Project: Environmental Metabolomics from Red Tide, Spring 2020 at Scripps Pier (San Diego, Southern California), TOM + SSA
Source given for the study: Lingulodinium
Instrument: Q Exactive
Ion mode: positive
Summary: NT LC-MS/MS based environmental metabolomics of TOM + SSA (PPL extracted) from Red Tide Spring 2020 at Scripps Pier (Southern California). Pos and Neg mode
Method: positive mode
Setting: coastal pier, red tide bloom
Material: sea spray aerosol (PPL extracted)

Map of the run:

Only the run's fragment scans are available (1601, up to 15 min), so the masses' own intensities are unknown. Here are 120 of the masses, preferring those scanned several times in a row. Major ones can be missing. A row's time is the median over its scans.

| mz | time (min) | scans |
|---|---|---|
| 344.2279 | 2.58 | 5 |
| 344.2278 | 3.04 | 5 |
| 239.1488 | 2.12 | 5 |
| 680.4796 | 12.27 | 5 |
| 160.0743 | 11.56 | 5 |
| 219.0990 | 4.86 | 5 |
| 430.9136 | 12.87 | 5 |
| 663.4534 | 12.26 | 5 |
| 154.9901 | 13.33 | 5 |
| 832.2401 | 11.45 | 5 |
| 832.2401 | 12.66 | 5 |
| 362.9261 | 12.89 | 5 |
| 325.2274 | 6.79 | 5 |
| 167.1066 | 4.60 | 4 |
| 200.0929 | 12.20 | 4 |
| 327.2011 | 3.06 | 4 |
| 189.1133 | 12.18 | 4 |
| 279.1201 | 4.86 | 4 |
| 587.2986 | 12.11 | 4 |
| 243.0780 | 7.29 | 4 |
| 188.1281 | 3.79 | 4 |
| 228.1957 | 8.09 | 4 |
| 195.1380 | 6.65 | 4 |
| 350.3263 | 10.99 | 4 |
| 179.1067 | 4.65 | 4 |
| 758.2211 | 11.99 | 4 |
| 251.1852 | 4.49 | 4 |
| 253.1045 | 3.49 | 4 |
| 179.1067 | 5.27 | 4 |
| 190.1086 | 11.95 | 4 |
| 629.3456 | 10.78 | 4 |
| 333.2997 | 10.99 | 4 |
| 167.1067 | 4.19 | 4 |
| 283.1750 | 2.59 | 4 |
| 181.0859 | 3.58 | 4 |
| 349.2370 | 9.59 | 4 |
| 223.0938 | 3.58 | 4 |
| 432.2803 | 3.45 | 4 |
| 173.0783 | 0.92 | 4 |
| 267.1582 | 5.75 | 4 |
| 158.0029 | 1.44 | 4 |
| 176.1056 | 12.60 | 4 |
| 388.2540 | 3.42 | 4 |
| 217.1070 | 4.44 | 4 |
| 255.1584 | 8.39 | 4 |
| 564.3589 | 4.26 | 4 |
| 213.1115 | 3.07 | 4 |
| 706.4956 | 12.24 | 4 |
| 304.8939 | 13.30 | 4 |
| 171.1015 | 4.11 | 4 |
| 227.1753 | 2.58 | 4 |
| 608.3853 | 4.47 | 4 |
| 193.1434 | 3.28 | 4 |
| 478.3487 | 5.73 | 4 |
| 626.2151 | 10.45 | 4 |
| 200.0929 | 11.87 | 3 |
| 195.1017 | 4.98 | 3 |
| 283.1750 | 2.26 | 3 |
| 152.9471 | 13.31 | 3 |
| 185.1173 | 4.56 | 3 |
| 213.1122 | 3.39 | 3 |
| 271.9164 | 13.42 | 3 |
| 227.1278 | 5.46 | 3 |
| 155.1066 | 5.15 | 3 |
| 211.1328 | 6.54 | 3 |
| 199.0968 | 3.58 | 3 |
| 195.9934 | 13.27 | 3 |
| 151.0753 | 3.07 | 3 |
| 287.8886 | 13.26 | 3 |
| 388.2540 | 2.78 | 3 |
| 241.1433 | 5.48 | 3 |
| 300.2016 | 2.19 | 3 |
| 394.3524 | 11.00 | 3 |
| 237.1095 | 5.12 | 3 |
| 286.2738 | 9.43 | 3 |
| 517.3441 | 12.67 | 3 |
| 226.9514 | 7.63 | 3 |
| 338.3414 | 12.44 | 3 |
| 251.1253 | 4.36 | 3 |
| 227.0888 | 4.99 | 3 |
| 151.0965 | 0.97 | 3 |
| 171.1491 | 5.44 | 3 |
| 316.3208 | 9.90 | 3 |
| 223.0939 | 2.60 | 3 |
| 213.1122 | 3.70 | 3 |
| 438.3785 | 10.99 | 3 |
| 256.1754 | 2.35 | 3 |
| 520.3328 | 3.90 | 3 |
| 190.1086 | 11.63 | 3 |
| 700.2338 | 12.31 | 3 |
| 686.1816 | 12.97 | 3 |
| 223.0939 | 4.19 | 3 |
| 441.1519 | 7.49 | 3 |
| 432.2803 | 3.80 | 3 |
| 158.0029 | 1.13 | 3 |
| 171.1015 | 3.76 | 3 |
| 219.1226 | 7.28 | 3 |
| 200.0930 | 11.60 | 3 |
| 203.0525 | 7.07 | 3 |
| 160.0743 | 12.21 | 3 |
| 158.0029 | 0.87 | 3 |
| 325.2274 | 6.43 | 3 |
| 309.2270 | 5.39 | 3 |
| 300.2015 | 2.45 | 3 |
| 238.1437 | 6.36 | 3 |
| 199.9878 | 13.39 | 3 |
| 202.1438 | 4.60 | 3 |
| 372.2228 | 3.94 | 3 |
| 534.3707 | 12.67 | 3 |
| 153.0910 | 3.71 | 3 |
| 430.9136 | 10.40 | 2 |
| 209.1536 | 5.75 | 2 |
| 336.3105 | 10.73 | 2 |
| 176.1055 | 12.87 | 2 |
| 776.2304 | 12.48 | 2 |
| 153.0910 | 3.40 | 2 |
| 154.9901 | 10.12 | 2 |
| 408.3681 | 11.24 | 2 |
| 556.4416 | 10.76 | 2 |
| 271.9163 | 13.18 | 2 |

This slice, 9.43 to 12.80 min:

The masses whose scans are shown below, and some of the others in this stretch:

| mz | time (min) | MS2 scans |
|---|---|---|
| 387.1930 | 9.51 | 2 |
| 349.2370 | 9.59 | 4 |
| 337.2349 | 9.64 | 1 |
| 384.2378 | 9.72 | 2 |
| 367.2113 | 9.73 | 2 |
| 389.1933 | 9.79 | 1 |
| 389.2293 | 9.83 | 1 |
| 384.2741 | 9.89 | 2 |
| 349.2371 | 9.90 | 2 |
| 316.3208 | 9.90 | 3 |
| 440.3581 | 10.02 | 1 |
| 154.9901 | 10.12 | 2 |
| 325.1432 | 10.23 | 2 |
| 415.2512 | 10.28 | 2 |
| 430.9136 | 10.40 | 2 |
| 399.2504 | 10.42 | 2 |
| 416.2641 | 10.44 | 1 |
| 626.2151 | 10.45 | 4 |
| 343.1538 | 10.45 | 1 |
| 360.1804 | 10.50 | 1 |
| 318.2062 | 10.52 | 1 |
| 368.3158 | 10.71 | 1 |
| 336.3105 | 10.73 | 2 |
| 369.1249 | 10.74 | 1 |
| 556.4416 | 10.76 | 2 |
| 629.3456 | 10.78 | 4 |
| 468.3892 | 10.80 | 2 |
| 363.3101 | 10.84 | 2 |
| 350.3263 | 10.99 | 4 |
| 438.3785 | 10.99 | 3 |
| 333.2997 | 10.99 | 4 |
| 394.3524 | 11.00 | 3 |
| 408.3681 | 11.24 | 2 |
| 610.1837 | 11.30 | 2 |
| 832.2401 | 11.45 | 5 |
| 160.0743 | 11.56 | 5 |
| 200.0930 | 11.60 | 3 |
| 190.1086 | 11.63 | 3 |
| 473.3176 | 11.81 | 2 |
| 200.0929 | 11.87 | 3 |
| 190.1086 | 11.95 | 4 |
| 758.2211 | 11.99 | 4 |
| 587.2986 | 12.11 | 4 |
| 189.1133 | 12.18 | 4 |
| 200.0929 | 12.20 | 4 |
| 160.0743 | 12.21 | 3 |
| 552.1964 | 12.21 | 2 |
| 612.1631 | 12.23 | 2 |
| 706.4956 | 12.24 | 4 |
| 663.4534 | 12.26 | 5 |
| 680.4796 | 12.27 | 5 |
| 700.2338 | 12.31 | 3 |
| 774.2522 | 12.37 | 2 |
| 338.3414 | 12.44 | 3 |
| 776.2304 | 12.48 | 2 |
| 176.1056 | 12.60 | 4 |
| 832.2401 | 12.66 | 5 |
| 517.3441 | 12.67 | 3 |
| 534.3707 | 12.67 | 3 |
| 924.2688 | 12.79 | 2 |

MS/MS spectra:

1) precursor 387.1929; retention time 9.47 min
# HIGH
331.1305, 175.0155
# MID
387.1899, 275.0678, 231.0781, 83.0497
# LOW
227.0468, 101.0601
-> Tentative composition C21H32KO4+. Another ion of the same compound would help confirm this. (p = 0.90).
Peaks: 387.1899: C21H32KO4+ (precursor); 331.1305: C17H24KO4+ loss of C4H8; 231.0781: C12H16KO2+; 227.0468: C12H12KO2+; 175.0155: C8H8KO2+; 101.0601: C5H9O2+; 83.0497: C5H7O+

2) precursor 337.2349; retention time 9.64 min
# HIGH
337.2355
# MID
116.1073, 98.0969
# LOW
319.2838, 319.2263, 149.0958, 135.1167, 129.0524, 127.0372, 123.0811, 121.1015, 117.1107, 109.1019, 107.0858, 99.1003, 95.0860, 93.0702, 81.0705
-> Composition C18H34NaO4+; not identified further. Another ion of the same compound would help confirm this.

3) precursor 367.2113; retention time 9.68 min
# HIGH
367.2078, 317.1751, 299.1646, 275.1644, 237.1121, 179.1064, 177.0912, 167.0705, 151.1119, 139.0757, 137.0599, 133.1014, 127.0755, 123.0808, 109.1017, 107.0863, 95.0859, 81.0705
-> Composition C20H31O6+; not identified further. (p = 0.99).
Peaks: 317.1751: C19H25O4+; 299.1646: C19H23O3+; 275.1644: C17H23O3+ loss of C3H8O3; 237.1121: C13H17O4+; 179.1064: C11H15O2+; 177.0912: C11H13O2+; 167.0705: C9H11O3+; 151.1119: C10H15O+; 139.0757: C8H11O2+; 137.0599: C8H9O2+; 133.1014: C10H13+; 127.0755: C7H11O2+; 123.0808: C8H11O+; 109.1017: C8H13+; 107.0863: C8H11+; 95.0859: C7H11+; 81.0705: C6H9+

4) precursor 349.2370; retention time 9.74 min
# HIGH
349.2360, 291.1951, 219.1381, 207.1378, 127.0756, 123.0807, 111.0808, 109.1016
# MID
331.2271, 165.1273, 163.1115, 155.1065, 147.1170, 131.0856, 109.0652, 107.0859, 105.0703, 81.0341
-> Composition C21H33O4+; not identified further. (p = 1.00).
Peaks: 349.2360: C21H33O4+ (precursor); 331.2271: C21H31O3+ loss of H2O; 219.1381: C14H19O2+; 207.1378: C13H19O2+; 165.1273: C11H17O+; 163.1115: C11H15O+; 155.1065: C9H15O2+; 147.1170: C11H15+; 131.0856: C10H11+; 127.0756: C7H11O2+; 123.0807: C8H11O+; 111.0808: C7H11O+; 109.1016: C8H13+; 109.0652: C7H9O+; 107.0859: C8H11+; 105.0703: C8H9+; 81.0341: C5H5O+

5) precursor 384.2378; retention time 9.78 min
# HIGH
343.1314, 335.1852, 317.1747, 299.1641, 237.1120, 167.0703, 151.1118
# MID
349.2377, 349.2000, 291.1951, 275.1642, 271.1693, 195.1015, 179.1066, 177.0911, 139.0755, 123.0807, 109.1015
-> Ion C20H34NO6+, likely [M+NH4]+ of C20H30O6; structure open. (p = 0.98).
Peaks: 335.1852: C19H27O5+; 317.1747: C19H25O4+; 299.1641: C19H23O3+; 275.1642: C17H23O3+; 271.1693: C18H23O2+; 237.1120: C13H17O4+; 195.1015: C11H15O3+; 179.1066: C11H15O2+; 177.0911: C11H13O2+; 167.0703: C9H11O3+; 151.1118: C10H15O+; 139.0755: C8H11O2+; 123.0807: C8H11O+; 109.1015: C8H13+

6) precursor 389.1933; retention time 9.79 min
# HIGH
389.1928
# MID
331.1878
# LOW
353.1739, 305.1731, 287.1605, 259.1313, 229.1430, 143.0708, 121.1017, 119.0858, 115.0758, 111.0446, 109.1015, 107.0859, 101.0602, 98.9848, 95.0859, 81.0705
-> Elutes with scan 5, and together they fit one molecule, C20H30O6, as [M+NH4]+ there and [M+Na]+ here. That would make the ion C20H30NaO6+.
Peaks: 389.1928: C20H30NaO6+ (precursor); 331.1878: C18H28NaO4+ loss of C2H2O2; 305.1731: C16H26NaO4+ loss of C4H4O2; 259.1313: C14H20NaO3+; 143.0708: C7H11O3+; 121.1017: C9H13+; 119.0858: C9H11+; 115.0758: C6H11O2+; 111.0446: C6H7O2+; 109.1015: C8H13+; 107.0859: C8H11+; 101.0602: C5H9O2+; 95.0859: C7H11+; 81.0705: C6H9+

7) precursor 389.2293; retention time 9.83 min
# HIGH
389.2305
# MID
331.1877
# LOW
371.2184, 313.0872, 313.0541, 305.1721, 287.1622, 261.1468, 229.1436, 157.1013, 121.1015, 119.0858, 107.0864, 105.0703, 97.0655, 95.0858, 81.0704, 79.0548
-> Tentative composition C21H34NaO5+.

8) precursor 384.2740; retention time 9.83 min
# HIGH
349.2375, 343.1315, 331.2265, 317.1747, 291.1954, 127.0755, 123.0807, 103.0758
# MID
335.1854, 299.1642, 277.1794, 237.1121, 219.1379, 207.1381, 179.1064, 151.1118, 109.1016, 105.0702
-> Composition C21H38NO5+; not identified further. (p = 0.93).
Peaks: 349.2375: C21H33O4+ loss of H2O + NH3; 291.1954: C18H27O3+; 207.1381: C13H19O2+; 179.1064: C11H15O2+; 151.1118: C10H15O+; 127.0755: C7H11O2+; 123.0807: C8H11O+; 109.1016: C8H13+; 105.0702: C8H9+; 103.0758: C5H11O2+

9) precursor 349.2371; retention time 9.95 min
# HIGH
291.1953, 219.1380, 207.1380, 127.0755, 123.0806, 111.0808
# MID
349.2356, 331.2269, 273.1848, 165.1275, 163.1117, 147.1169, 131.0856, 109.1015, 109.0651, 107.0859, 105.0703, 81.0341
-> Composition C21H33O4+; not identified further. (p = 1.00).
Peaks: 349.2356: C21H33O4+ (precursor); 331.2269: C21H31O3+ loss of H2O; 291.1953: C18H27O3+ loss of C3H6O; 273.1848: C18H25O2+ loss of C3H8O2; 219.1380: C14H19O2+; 207.1380: C13H19O2+; 165.1275: C11H17O+; 163.1117: C11H15O+; 147.1169: C11H15+; 131.0856: C10H11+; 127.0755: C7H11O2+; 123.0806: C8H11O+; 111.0808: C7H11O+; 109.1015: C8H13+; 109.0651: C7H9O+; 107.0859: C8H11+; 105.0703: C8H9+; 81.0341: C5H5O+

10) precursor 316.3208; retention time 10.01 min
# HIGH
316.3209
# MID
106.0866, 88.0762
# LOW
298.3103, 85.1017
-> Composition C19H42NO2+; not identified further. (p = 1.00).
Peaks: 316.3209: C19H42NO2+ (precursor); 298.3103: C19H40NO+ loss of H2O; 85.1017: C6H13+

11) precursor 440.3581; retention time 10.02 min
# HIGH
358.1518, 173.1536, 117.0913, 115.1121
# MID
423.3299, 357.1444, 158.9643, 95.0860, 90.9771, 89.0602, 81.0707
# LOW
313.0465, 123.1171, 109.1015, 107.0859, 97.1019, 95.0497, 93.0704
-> Ion C22H50NO7+, likely [M+NH4]+ of C22H46O7; structure open. (p = 0.92). Class: Organooxygen compounds.
Peaks: 173.1536: C10H21O2+; 123.1171: C9H15+; 117.0913: C6H13O2+; 115.1121: C7H15O+; 109.1015: C8H13+; 107.0859: C8H11+; 97.1019: C7H13+; 95.0860: C7H11+; 95.0497: C6H7O+; 93.0704: C7H9+; 89.0602: C4H9O2+; 81.0707: C6H9+
Chance of each structure for C22H46O7 [M+NH4]+: CCCCOCC(C)OCC(C)OCC(C)OCC(C)OCC(C)OCC(C)O, p=24%; CCCCOC(C)COC(C)COC(C)COC(C)COC(C)COC(C)CO, p=7%; something else, p=69%

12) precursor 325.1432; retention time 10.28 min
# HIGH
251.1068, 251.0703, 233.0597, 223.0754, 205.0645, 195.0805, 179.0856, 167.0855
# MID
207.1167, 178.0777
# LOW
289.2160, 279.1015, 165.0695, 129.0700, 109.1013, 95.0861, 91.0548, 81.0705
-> Ion C20H21O4+, likely [M+H]+ of C20H20O4; structure open. (p = 0.96).
Peaks: 279.1015: C18H15O3+ loss of C2H6O; 251.1068: C17H15O2+ loss of C3H6O2; 251.0703: C16H11O3+ loss of C4H10O; 223.0754: C15H11O2+; 207.1167: C16H15+; 205.0645: C15H9O+; 195.0805: C14H11O+; 179.0856: C14H11+; 178.0777: C14H10+•; 167.0855: C13H11+; 165.0695: C13H9+; 129.0700: C10H9+; 109.1013: C8H13+; 95.0861: C7H11+; 91.0548: C7H7+; 81.0705: C6H9+
Chance of each structure for C20H20O4 [M+H]+: diethyl (E)-2,3-diphenylbut-2-enedioate, CCOC(=O)C(=C(C(=O)OCC)c1ccccc1)c1ccccc1, p=34%; something else, p=66%

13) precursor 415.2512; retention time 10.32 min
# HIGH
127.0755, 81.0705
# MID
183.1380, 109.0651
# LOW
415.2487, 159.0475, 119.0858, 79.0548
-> C22H39O5S+ fits the precursor's mass; [M+H]+ of C22H38O5S. Structure not assigned.
Peaks: 415.2487: C22H39O5S+ (precursor); 183.1380: C11H19O2+; 159.0475: C7H11O2S+; 127.0755: C7H11O2+; 119.0858: C9H11+; 109.0651: C7H9O+; 81.0705: C6H9+; 79.0548: C6H7+

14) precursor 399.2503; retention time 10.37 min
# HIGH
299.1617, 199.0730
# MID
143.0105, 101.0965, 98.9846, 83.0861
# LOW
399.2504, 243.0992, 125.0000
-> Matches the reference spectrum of Tri(butoxyethyl)phosphate. Formula C18H39O7P, ion [M+H]+, structure CCCCOCCOP(=O)(OCCOCCCC)OCCOCCCC. Class: Organic phosphoric acids and derivatives.
Peaks: 399.2504: C18H40O7P+ (precursor); 299.1617: C12H28O6P+ from *OP(=O)(OCCOCCCC)OCCOCCCC; 243.0992: C8H20O6P+; 199.0730: C6H16O5P+; 143.0105: C2H8O5P+; 125.0000: C2H6O4P+; 101.0965: C6H13O+ from *CCOCCCC; 98.9846: H4O4P+; 83.0861: C6H11+

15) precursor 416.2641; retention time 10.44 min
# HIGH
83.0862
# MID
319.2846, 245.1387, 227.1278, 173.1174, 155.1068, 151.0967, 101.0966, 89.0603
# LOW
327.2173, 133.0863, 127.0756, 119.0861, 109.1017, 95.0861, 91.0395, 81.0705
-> Tentative composition C21H38NO7+. (p = 0.73).
Peaks: 245.1387: C12H21O5+; 227.1278: C12H19O4+; 173.1174: C9H17O3+; 155.1068: C9H15O2+; 151.0967: C6H15O4+; 133.0863: C6H13O3+; 127.0756: C7H11O2+; 109.1017: C8H13+; 101.0966: C6H13O+; 95.0861: C7H11+; 89.0603: C4H9O2+; 83.0862: C6H11+; 81.0705: C6H9+

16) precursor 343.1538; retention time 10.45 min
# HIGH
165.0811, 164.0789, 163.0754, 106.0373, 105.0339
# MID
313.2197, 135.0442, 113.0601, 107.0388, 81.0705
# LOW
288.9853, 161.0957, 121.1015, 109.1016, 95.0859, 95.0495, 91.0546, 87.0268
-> Tentatively Di(propylene glycol) dibenzoate, CC(COCC(C)OC(=O)c1ccccc1)OC(=O)c1ccccc1 or a related isomer (C20H22O5, [M+H]+). Much of the strong signal is not assigned to this ion.

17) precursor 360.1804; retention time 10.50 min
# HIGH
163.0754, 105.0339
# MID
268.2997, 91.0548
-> Composition C20H26NO5+; not identified further. (p = 0.92). Class: Benzene and substituted derivatives.
Peaks: 163.0754: C10H11O2+; 105.0339: C7H5O+; 91.0548: C7H7+

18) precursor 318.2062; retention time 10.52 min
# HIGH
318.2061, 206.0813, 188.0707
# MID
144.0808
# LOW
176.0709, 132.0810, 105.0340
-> Composition C19H28NO3+; not identified further. (p = 1.00).
Peaks: 318.2061: C19H28NO3+ (precursor); 206.0813: C11H12NO3+; 188.0707: C11H10NO2+; 176.0709: C10H10NO2+; 144.0808: C10H10N+; 132.0810: C9H10N+; 105.0340: C7H5O+

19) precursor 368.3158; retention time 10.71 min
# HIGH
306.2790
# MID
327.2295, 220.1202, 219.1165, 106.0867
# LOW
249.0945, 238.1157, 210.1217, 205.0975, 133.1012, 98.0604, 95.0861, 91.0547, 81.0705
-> Ion C22H42NO3+, likely [M+H]+ of C22H41NO3; structure open. (p = 0.96). Class: Fatty Acyls.
Peaks: 306.2790: C20H36NO+ loss of C2H6O2; 133.1012: C10H13+; 106.0867: C4H12NO2+; 98.0604: C5H8NO+; 95.0861: C7H11+; 91.0547: C7H7+; 81.0705: C6H9+

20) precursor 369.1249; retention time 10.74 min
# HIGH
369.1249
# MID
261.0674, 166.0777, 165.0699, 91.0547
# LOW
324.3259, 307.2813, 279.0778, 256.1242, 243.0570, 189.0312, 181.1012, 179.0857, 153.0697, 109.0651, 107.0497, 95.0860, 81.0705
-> Ion C21H22O4P+, likely [M+H]+ of C21H21O4P; structure open. (p = 0.98). Class: Organic phosphoric acids and derivatives.
Peaks: 369.1249: C21H22O4P+ (precursor); 261.0674: C14H14O3P+; 189.0312: C7H10O4P+; 181.1012: C14H13+; 179.0857: C14H11+; 166.0777: C13H10+•; 165.0699: C13H9+; 153.0697: C12H9+; 109.0651: C7H9O+; 107.0497: C7H7O+; 95.0860: C7H11+; 91.0547: C7H7+; 81.0705: C6H9+
Chance of each structure for C21H21O4P [M+H]+: Tris(4-methylphenyl) phosphate, Cc1ccc(OP(=O)(Oc2ccc(C)cc2)Oc2ccc(C)cc2)cc1, p=20%; Tri-o-tolyl phosphate, Cc1ccccc1OP(=O)(Oc1ccccc1C)Oc1ccccc1C, p=16%; Tri-m-Tolyl Phosphate, Cc1cccc(OP(=O)(Oc2cccc(C)c2)Oc2cccc(C)c2)c1, p=8%; something else, p=56%

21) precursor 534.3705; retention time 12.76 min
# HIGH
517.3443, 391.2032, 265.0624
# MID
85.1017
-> Tentative composition C31H53NO4P+. (p = 0.68). Class: Organic phosphoric acids and derivatives.
Peaks: 517.3443: C31H50O4P+ loss of NH3; 391.2032: C22H32O4P+; 265.0624: C13H14O4P+; 85.1017: C6H13+

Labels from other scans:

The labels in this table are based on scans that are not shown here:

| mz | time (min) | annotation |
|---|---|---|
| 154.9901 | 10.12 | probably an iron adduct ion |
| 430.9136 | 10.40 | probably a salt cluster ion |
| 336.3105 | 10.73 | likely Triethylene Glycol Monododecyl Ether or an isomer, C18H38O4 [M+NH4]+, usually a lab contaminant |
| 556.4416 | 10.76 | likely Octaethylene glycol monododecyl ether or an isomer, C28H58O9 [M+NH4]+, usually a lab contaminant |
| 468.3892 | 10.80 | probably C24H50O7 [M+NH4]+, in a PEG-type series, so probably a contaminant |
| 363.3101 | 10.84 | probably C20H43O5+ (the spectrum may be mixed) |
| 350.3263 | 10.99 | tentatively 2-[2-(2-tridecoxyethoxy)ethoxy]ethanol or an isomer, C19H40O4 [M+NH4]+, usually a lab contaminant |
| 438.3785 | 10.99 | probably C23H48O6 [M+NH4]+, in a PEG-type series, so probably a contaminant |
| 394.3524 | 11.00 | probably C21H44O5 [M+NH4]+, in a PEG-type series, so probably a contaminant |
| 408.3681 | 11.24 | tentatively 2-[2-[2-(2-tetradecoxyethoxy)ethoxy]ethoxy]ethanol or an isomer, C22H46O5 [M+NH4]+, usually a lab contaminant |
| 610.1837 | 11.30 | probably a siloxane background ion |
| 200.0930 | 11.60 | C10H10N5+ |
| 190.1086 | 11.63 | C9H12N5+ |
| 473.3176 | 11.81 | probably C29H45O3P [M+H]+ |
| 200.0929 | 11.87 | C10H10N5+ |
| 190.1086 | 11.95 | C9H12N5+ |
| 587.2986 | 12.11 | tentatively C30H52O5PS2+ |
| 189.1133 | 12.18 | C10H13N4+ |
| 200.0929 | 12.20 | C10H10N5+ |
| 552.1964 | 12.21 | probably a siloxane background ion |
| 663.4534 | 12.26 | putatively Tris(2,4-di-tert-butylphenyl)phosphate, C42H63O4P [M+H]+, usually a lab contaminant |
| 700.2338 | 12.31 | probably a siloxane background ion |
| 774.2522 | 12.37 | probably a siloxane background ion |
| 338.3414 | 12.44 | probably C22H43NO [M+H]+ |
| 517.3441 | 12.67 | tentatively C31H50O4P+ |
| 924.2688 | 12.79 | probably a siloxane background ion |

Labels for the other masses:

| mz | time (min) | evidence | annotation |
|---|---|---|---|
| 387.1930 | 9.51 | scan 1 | tentatively C21H32KO4+ |
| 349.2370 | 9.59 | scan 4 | C21H33O4+ |
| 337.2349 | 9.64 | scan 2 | probably C18H34NaO4+ |
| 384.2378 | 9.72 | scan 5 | probably C20H30O6 [M+NH4]+ |
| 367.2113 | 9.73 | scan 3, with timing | probably [M+H]+ of the molecule that gives 384.2378 (C20H30O6) |
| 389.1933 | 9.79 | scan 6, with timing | probably [M+Na]+ of the molecule that gives 384.2378 (C20H30O6) |
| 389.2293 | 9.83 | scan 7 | tentatively C21H34NaO5+ |
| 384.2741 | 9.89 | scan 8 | C21H38NO5+ |
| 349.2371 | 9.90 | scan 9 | C21H33O4+ |
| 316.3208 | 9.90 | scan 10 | C19H42NO2+ |
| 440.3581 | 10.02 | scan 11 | probably C22H46O7 [M+NH4]+ |
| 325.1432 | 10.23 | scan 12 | probably C20H20O4 [M+H]+ |
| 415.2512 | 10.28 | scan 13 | probably C22H38O5S [M+H]+ |
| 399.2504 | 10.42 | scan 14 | putatively Tri(butoxyethyl)phosphate, C18H39O7P [M+H]+, usually a lab contaminant |
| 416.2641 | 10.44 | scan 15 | tentatively C21H38NO7+ |
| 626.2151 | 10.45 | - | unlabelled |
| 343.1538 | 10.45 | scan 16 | tentatively Di(propylene glycol) dibenzoate or an isomer, C20H22O5 [M+H]+ (the spectrum may be mixed), usually a lab contaminant |
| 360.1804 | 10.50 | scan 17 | C20H26NO5+ |
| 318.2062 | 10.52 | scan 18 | C19H28NO3+ |
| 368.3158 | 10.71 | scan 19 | probably C22H41NO3 [M+H]+ |
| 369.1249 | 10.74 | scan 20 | probably C21H21O4P [M+H]+ |
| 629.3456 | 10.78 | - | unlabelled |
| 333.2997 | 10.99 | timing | probably [M+H]+ of the molecule that gives 350.3263 (tentatively 2-[2-(2-tridecoxyethoxy)ethoxy]ethanol or an isomer), usually a lab contaminant |
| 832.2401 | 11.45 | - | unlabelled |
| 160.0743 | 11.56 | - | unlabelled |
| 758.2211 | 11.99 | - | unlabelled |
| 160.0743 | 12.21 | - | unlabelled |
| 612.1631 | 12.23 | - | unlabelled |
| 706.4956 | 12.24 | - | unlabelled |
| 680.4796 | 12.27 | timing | probably [M+NH4]+ of the molecule that gives 663.4534 (putatively Tris(2,4-di-tert-butylphenyl)phosphate), usually a lab contaminant |
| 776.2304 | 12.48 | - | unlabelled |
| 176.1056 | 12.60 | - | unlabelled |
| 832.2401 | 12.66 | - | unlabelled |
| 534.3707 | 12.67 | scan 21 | tentatively C31H53NO4P+ |

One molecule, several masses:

- At 9.72 min, 3 masses probably come from one molecule, C20H30O6: 384.2378 [M+NH4]+, 367.2113 [M+H]+ and 389.1933 [M+Na]+.
- At 10.99 min, 2 masses probably come from one molecule, tentatively 2-[2-(2-tridecoxyethoxy)ethoxy]ethanol or an isomer (C19H40O4), usually a lab contaminant: 350.3263 [M+NH4]+ and 333.2997 [M+H]+.
- At 12.26 min, 2 masses probably come from one molecule, putatively Tris(2,4-di-tert-butylphenyl)phosphate (C42H63O4P), usually a lab contaminant: 663.4534 [M+H]+ and 680.4796 [M+NH4]+.